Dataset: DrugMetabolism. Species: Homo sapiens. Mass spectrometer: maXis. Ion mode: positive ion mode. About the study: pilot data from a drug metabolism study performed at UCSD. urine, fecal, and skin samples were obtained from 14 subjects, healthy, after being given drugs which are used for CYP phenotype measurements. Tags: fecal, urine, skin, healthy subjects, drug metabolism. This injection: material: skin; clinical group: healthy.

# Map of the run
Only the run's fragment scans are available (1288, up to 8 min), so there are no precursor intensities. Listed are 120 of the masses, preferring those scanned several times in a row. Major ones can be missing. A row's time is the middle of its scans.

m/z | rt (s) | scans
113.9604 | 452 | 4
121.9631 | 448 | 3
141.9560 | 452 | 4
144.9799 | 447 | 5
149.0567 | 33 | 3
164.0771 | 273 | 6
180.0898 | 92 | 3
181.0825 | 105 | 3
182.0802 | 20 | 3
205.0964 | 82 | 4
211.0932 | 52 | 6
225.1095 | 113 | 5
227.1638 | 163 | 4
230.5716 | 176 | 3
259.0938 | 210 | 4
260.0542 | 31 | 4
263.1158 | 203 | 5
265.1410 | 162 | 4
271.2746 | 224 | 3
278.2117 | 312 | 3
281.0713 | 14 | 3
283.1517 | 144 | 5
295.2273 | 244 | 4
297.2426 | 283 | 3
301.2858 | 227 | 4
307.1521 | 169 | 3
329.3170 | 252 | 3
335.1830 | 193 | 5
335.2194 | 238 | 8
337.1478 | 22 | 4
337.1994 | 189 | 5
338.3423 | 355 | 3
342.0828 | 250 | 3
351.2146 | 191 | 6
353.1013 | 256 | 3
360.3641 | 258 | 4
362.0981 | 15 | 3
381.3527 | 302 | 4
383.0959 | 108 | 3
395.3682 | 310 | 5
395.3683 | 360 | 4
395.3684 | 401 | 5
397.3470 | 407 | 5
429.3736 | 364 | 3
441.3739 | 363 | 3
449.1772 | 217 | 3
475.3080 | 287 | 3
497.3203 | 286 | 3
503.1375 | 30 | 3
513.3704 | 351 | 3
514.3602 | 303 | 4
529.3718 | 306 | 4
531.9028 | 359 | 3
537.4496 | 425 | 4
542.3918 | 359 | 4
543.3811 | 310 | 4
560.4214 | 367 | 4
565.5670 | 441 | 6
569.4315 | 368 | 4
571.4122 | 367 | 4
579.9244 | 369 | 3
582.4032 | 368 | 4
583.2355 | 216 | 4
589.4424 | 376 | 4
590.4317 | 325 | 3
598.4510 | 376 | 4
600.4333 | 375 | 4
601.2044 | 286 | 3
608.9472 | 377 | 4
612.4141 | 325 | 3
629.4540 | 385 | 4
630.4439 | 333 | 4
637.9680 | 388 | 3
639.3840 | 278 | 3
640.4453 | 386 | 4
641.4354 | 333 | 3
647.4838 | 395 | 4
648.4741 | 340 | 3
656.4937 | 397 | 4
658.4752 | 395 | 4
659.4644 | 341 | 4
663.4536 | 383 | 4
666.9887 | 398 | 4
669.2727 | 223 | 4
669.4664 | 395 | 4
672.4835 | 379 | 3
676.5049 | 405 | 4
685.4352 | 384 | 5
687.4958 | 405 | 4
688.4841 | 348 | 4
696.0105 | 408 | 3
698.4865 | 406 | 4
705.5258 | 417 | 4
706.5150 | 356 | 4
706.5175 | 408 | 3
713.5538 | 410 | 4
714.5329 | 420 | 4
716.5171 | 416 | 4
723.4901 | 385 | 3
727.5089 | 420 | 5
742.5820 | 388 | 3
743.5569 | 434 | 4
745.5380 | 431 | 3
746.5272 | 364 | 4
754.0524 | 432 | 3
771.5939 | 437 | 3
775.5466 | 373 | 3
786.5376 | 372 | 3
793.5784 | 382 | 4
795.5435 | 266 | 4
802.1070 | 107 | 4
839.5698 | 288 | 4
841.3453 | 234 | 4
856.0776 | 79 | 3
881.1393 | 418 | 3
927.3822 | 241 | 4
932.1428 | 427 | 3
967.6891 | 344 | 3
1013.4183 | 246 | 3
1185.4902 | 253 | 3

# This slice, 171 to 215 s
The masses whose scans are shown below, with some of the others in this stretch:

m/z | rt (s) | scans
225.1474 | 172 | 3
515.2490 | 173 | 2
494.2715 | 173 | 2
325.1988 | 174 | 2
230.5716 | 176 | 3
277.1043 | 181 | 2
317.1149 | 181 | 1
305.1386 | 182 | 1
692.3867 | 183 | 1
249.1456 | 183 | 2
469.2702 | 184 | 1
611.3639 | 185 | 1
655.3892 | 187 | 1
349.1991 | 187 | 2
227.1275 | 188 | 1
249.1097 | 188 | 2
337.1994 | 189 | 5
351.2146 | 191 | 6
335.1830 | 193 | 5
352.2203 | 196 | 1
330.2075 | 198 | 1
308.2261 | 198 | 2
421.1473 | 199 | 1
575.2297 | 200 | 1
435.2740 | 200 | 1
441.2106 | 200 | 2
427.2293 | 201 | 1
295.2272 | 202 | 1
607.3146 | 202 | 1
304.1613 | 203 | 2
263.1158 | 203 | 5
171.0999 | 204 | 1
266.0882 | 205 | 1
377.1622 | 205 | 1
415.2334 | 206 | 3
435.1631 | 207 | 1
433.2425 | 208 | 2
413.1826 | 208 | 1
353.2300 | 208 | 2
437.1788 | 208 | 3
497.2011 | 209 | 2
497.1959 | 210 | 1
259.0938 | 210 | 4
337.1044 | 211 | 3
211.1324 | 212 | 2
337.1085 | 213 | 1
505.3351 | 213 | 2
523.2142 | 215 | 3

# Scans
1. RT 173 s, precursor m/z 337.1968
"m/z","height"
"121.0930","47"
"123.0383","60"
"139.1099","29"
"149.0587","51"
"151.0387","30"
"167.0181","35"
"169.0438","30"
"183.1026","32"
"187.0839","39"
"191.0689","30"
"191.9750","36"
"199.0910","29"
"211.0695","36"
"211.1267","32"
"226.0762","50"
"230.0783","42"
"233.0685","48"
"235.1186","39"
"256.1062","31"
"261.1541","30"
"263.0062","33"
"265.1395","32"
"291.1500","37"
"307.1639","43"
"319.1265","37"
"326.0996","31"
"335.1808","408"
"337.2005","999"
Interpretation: Formula candidates: C14H29N2O7+ 0.08.

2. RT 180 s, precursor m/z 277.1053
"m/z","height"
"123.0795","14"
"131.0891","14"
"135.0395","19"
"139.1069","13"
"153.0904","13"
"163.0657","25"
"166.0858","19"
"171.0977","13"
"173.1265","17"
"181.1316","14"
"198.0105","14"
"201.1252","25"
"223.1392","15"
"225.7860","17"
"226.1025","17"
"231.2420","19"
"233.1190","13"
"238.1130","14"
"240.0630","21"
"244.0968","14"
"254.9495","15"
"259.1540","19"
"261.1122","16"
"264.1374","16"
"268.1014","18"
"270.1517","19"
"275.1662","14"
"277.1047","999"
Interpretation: The ion is C13H18NaO5+. This ion alone may not settle the call.

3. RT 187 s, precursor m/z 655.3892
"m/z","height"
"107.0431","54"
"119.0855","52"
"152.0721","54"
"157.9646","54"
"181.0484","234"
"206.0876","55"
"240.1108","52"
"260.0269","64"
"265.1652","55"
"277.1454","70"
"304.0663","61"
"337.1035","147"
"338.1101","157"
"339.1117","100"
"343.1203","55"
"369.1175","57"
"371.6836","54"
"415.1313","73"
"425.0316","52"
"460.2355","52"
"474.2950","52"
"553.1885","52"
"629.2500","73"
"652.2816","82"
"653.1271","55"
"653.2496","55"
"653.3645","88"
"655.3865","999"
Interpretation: By mass alone: 119.0855 C9H11+.

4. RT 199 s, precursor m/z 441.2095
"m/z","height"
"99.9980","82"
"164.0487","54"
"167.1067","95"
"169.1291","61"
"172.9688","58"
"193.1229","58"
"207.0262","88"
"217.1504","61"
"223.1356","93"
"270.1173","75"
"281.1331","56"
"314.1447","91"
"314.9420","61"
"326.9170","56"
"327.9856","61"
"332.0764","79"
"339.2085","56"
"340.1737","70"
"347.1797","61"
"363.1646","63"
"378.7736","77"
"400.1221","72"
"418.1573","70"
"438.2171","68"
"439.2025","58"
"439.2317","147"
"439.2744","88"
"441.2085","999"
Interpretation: Ion formula probably C20H34NaO9+. This scan alone may not settle the call.

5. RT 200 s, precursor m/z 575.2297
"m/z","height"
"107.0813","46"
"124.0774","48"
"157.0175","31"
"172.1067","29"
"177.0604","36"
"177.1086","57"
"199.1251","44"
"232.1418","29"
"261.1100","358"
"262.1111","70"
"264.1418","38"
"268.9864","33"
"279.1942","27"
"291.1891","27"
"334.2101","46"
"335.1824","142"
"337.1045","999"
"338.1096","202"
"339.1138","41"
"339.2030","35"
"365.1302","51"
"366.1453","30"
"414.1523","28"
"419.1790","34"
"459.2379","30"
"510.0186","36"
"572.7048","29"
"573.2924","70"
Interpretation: Ion formula probably C31H36NaO9+.

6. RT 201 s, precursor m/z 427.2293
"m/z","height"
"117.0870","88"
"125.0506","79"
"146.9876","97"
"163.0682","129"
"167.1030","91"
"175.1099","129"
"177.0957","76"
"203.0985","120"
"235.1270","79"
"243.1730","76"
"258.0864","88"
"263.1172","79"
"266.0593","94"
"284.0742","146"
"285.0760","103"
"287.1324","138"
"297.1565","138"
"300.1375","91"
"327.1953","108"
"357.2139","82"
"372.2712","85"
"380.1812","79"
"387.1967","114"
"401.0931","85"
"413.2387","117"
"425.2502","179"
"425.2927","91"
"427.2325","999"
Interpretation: The ion is C20H36NaO8+. This ion alone may not settle the call.

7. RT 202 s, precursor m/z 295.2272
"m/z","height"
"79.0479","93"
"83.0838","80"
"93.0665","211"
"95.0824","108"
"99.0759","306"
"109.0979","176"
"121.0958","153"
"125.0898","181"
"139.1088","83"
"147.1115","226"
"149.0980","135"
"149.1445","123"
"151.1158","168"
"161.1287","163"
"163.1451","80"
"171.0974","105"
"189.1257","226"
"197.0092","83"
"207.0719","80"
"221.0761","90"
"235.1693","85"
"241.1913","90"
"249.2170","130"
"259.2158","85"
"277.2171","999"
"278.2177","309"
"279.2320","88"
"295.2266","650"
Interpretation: The ion is C18H31O3+. Much of the strong signal is not assigned to this ion.

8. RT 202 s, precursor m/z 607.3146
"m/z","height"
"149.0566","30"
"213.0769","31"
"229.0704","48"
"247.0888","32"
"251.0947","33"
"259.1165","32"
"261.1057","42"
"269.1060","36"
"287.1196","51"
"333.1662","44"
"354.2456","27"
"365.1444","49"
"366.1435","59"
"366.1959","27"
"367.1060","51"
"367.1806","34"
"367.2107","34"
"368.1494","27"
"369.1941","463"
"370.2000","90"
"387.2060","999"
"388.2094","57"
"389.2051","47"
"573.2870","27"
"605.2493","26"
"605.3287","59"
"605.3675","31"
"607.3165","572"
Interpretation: Ion formula probably C33H43N4O7+. This scan alone may not settle the call.
Peak formulas, by exact mass: 261.1057: C10H17N2O6+; 366.1435: C20H20N3O4+; 367.1060: C18H15N4O5+; 607.3165: precursor

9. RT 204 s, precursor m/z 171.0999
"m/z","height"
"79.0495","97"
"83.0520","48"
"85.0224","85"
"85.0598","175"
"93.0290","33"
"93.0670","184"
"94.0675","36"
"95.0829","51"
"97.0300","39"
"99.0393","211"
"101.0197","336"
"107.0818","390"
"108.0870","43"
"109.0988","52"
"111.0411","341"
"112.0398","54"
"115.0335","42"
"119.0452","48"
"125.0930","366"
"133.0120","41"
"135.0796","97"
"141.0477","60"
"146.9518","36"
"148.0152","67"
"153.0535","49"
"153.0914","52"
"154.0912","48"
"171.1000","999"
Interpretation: The ion is C9H15O3+. This scan alone may not settle the call. Much of the strong signal is not assigned to this ion.

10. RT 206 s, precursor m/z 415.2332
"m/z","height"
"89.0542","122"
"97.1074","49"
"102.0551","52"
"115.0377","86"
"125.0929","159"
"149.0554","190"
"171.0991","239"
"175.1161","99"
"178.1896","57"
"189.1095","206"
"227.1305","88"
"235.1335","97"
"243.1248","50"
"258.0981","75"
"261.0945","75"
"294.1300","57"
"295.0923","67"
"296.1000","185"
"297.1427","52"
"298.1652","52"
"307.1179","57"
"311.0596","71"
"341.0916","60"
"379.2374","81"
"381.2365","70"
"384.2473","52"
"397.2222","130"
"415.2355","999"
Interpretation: The ion is C21H35O8+. This scan alone may not settle the call.

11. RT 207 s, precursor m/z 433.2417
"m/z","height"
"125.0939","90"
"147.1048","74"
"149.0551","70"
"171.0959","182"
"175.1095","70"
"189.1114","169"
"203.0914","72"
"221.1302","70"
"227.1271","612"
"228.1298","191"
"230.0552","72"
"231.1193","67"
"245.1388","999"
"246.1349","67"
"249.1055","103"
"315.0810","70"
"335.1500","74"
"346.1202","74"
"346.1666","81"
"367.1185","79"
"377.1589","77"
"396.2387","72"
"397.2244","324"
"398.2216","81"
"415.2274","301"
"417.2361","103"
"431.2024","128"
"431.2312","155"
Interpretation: Ion formula probably C21H37O9+.
Peak formulas, by exact mass: 125.0939: C8H13O+; 175.1095: C12H15O+; 189.1114: C9H17O4+; 203.0914: C9H15O5+; 221.1302: C17H17+; 227.1271: C12H19O4+; 231.1193: C11H19O5+; 245.1388: C12H21O5+; 335.1500: C18H23O6+; 397.2244: C21H33O7+ (loss of 2 H2O); 415.2274: C21H35O8+ (loss of H2O)

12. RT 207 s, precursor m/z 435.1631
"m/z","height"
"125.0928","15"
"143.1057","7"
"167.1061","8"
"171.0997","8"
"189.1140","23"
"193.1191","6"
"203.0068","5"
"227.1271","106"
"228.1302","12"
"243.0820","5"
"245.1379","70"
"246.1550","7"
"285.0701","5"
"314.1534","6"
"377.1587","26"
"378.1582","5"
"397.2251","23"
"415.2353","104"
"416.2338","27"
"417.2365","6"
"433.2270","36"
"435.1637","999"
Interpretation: Ion formula probably C20H28NaO9+. This scan alone may not settle the call.

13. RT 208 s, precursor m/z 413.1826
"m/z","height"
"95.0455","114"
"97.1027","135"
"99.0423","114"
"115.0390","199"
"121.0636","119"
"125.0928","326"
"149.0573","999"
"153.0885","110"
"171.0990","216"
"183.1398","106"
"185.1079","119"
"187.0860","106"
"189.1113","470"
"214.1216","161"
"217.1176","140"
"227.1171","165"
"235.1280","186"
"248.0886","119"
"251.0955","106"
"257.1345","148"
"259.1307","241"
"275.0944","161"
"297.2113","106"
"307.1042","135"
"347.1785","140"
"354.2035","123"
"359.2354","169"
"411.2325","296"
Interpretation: Ion formula probably C20H29O9+. This scan alone may not settle the call. Much of the strong signal is not assigned to this ion.

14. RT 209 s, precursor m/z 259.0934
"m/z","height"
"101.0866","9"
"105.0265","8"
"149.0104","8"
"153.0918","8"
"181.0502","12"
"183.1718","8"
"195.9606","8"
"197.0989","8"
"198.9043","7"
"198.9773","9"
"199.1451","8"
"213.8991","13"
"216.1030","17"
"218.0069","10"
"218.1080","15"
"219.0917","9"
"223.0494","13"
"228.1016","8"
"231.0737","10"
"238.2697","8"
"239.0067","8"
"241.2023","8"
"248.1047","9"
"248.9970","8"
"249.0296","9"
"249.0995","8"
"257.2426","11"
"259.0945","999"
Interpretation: Ion formula probably C13H16NaO4+. This scan alone may not settle the call.

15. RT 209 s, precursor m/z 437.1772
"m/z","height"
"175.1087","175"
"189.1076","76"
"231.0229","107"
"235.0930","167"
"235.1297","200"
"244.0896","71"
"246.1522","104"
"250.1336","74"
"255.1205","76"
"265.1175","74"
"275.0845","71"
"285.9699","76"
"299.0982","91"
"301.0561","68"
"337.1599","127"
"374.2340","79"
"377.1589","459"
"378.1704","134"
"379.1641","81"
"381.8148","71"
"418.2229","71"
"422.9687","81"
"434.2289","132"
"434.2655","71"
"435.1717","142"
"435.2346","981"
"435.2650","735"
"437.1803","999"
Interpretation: Ion formula probably C20H30NaO9+. This scan alone may not settle the call.

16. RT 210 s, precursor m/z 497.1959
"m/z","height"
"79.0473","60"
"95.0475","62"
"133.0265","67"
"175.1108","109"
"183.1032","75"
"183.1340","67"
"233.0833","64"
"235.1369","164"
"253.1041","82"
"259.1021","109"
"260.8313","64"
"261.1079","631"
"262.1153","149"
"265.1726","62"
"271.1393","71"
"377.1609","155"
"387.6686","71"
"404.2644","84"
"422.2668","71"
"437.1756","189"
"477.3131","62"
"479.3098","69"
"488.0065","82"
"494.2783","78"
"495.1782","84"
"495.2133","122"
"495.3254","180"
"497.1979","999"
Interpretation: Ion formula probably C22H34NaO11+. This scan alone may not settle the call.
Peak formulas, by exact mass: 175.1108: C12H15O+; 183.1340: C9H20NaO2+; 259.1021: C8H19O9+; 261.1079: C13H18NaO4+; 271.1393: C10H23O8+; 377.1609: C20H25O7+; 437.1756: C20H30NaO9+ (loss of C2H4O2); 497.1979: precursor

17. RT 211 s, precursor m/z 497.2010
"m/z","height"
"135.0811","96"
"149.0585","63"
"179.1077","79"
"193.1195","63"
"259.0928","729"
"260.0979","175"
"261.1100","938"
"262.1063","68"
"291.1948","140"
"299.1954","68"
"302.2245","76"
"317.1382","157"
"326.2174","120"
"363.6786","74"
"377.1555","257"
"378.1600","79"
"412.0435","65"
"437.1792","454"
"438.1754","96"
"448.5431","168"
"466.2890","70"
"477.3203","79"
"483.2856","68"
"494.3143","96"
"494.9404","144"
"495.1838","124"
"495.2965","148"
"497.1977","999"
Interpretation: Ion formula probably C22H34NaO11+. This scan alone may not settle the call.
Peak formulas, by exact mass: 135.0811: C9H11O+; 149.0585: C9H9O2+; 179.1077: C11H15O2+; 299.1954: C18H28NaO2+; 497.1977: precursor

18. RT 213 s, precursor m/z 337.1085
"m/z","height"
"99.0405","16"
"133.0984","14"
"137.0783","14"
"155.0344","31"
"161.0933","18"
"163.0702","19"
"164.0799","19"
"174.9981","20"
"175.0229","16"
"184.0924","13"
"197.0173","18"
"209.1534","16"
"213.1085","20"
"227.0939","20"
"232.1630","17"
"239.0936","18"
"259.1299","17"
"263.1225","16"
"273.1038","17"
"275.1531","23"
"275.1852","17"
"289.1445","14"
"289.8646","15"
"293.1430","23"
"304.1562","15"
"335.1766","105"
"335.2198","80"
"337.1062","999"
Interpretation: Unknown.

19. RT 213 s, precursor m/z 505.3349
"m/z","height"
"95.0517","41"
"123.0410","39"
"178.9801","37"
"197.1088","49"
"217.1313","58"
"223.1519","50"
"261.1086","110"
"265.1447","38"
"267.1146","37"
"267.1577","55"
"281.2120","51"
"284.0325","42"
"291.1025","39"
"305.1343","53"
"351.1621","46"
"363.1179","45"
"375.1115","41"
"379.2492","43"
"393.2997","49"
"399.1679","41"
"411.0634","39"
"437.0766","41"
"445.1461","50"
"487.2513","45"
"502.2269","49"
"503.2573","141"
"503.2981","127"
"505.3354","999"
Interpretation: Ion formula probably C24H50NaO9+. This ion alone may not settle the call.

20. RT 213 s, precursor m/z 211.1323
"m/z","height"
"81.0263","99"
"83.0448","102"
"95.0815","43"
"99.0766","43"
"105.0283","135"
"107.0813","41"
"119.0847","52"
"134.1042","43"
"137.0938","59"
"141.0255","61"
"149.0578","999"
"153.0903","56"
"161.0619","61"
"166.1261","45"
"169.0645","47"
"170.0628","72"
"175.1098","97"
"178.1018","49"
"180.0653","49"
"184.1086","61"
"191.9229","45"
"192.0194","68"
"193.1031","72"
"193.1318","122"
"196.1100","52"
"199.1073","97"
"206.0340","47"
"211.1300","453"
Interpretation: Ion formula probably C12H19O3+.
Peak formulas, by exact mass: 119.0847: C9H11+ (loss of C3H8O3); 137.0938: C9H13O+ (loss of C3H6O2); 149.0578: C9H9O2+; 153.0903: C9H13O2+ (loss of C3H6O); 175.1098: C12H15O+ (loss of 2 H2O); 211.1300: precursor

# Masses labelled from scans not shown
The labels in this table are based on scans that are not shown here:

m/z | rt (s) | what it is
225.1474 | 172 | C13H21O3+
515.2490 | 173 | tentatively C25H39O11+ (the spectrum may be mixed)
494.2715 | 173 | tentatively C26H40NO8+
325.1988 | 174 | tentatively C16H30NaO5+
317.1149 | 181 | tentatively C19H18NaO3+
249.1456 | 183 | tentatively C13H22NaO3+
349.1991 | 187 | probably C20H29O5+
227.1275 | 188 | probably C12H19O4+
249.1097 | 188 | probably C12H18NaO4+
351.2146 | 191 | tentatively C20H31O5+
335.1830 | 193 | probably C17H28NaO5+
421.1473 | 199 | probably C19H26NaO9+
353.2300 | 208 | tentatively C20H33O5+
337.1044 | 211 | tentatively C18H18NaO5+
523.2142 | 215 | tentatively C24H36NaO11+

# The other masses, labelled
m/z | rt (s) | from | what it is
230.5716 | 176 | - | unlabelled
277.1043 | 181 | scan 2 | probably C13H18NaO5+
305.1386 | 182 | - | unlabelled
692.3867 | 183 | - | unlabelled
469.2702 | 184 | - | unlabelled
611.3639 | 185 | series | probably an ethoxylated polymer, in a series 44.026 Da apart in neutral mass
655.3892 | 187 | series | probably an ethoxylated polymer, in a series 44.026 Da apart in neutral mass
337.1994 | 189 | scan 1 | unlabelled
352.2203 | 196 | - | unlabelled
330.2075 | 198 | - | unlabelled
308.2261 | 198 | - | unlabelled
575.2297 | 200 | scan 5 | tentatively C31H36NaO9+
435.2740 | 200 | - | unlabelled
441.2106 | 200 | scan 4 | tentatively C20H34NaO9+
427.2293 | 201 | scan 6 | probably C20H36NaO8+
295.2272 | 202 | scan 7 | probably C18H31O3+ (the spectrum may be mixed)
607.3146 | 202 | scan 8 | tentatively C33H43N4O7+
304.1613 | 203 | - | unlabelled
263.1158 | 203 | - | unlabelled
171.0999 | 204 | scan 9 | probably C9H15O3+ (the spectrum may be mixed)
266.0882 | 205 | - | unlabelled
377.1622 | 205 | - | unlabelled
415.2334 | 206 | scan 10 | probably C21H35O8+
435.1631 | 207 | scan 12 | tentatively C20H28NaO9+
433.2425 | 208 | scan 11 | tentatively C21H37O9+
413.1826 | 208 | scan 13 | tentatively C20H29O9+ (the spectrum may be mixed)
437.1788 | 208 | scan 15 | tentatively C20H30NaO9+
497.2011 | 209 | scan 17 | tentatively C22H34NaO11+
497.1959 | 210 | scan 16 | tentatively C22H34NaO11+
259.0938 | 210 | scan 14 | tentatively C13H16NaO4+
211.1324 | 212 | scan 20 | tentatively C12H19O3+
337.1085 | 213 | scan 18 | unlabelled
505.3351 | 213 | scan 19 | tentatively C24H50NaO9+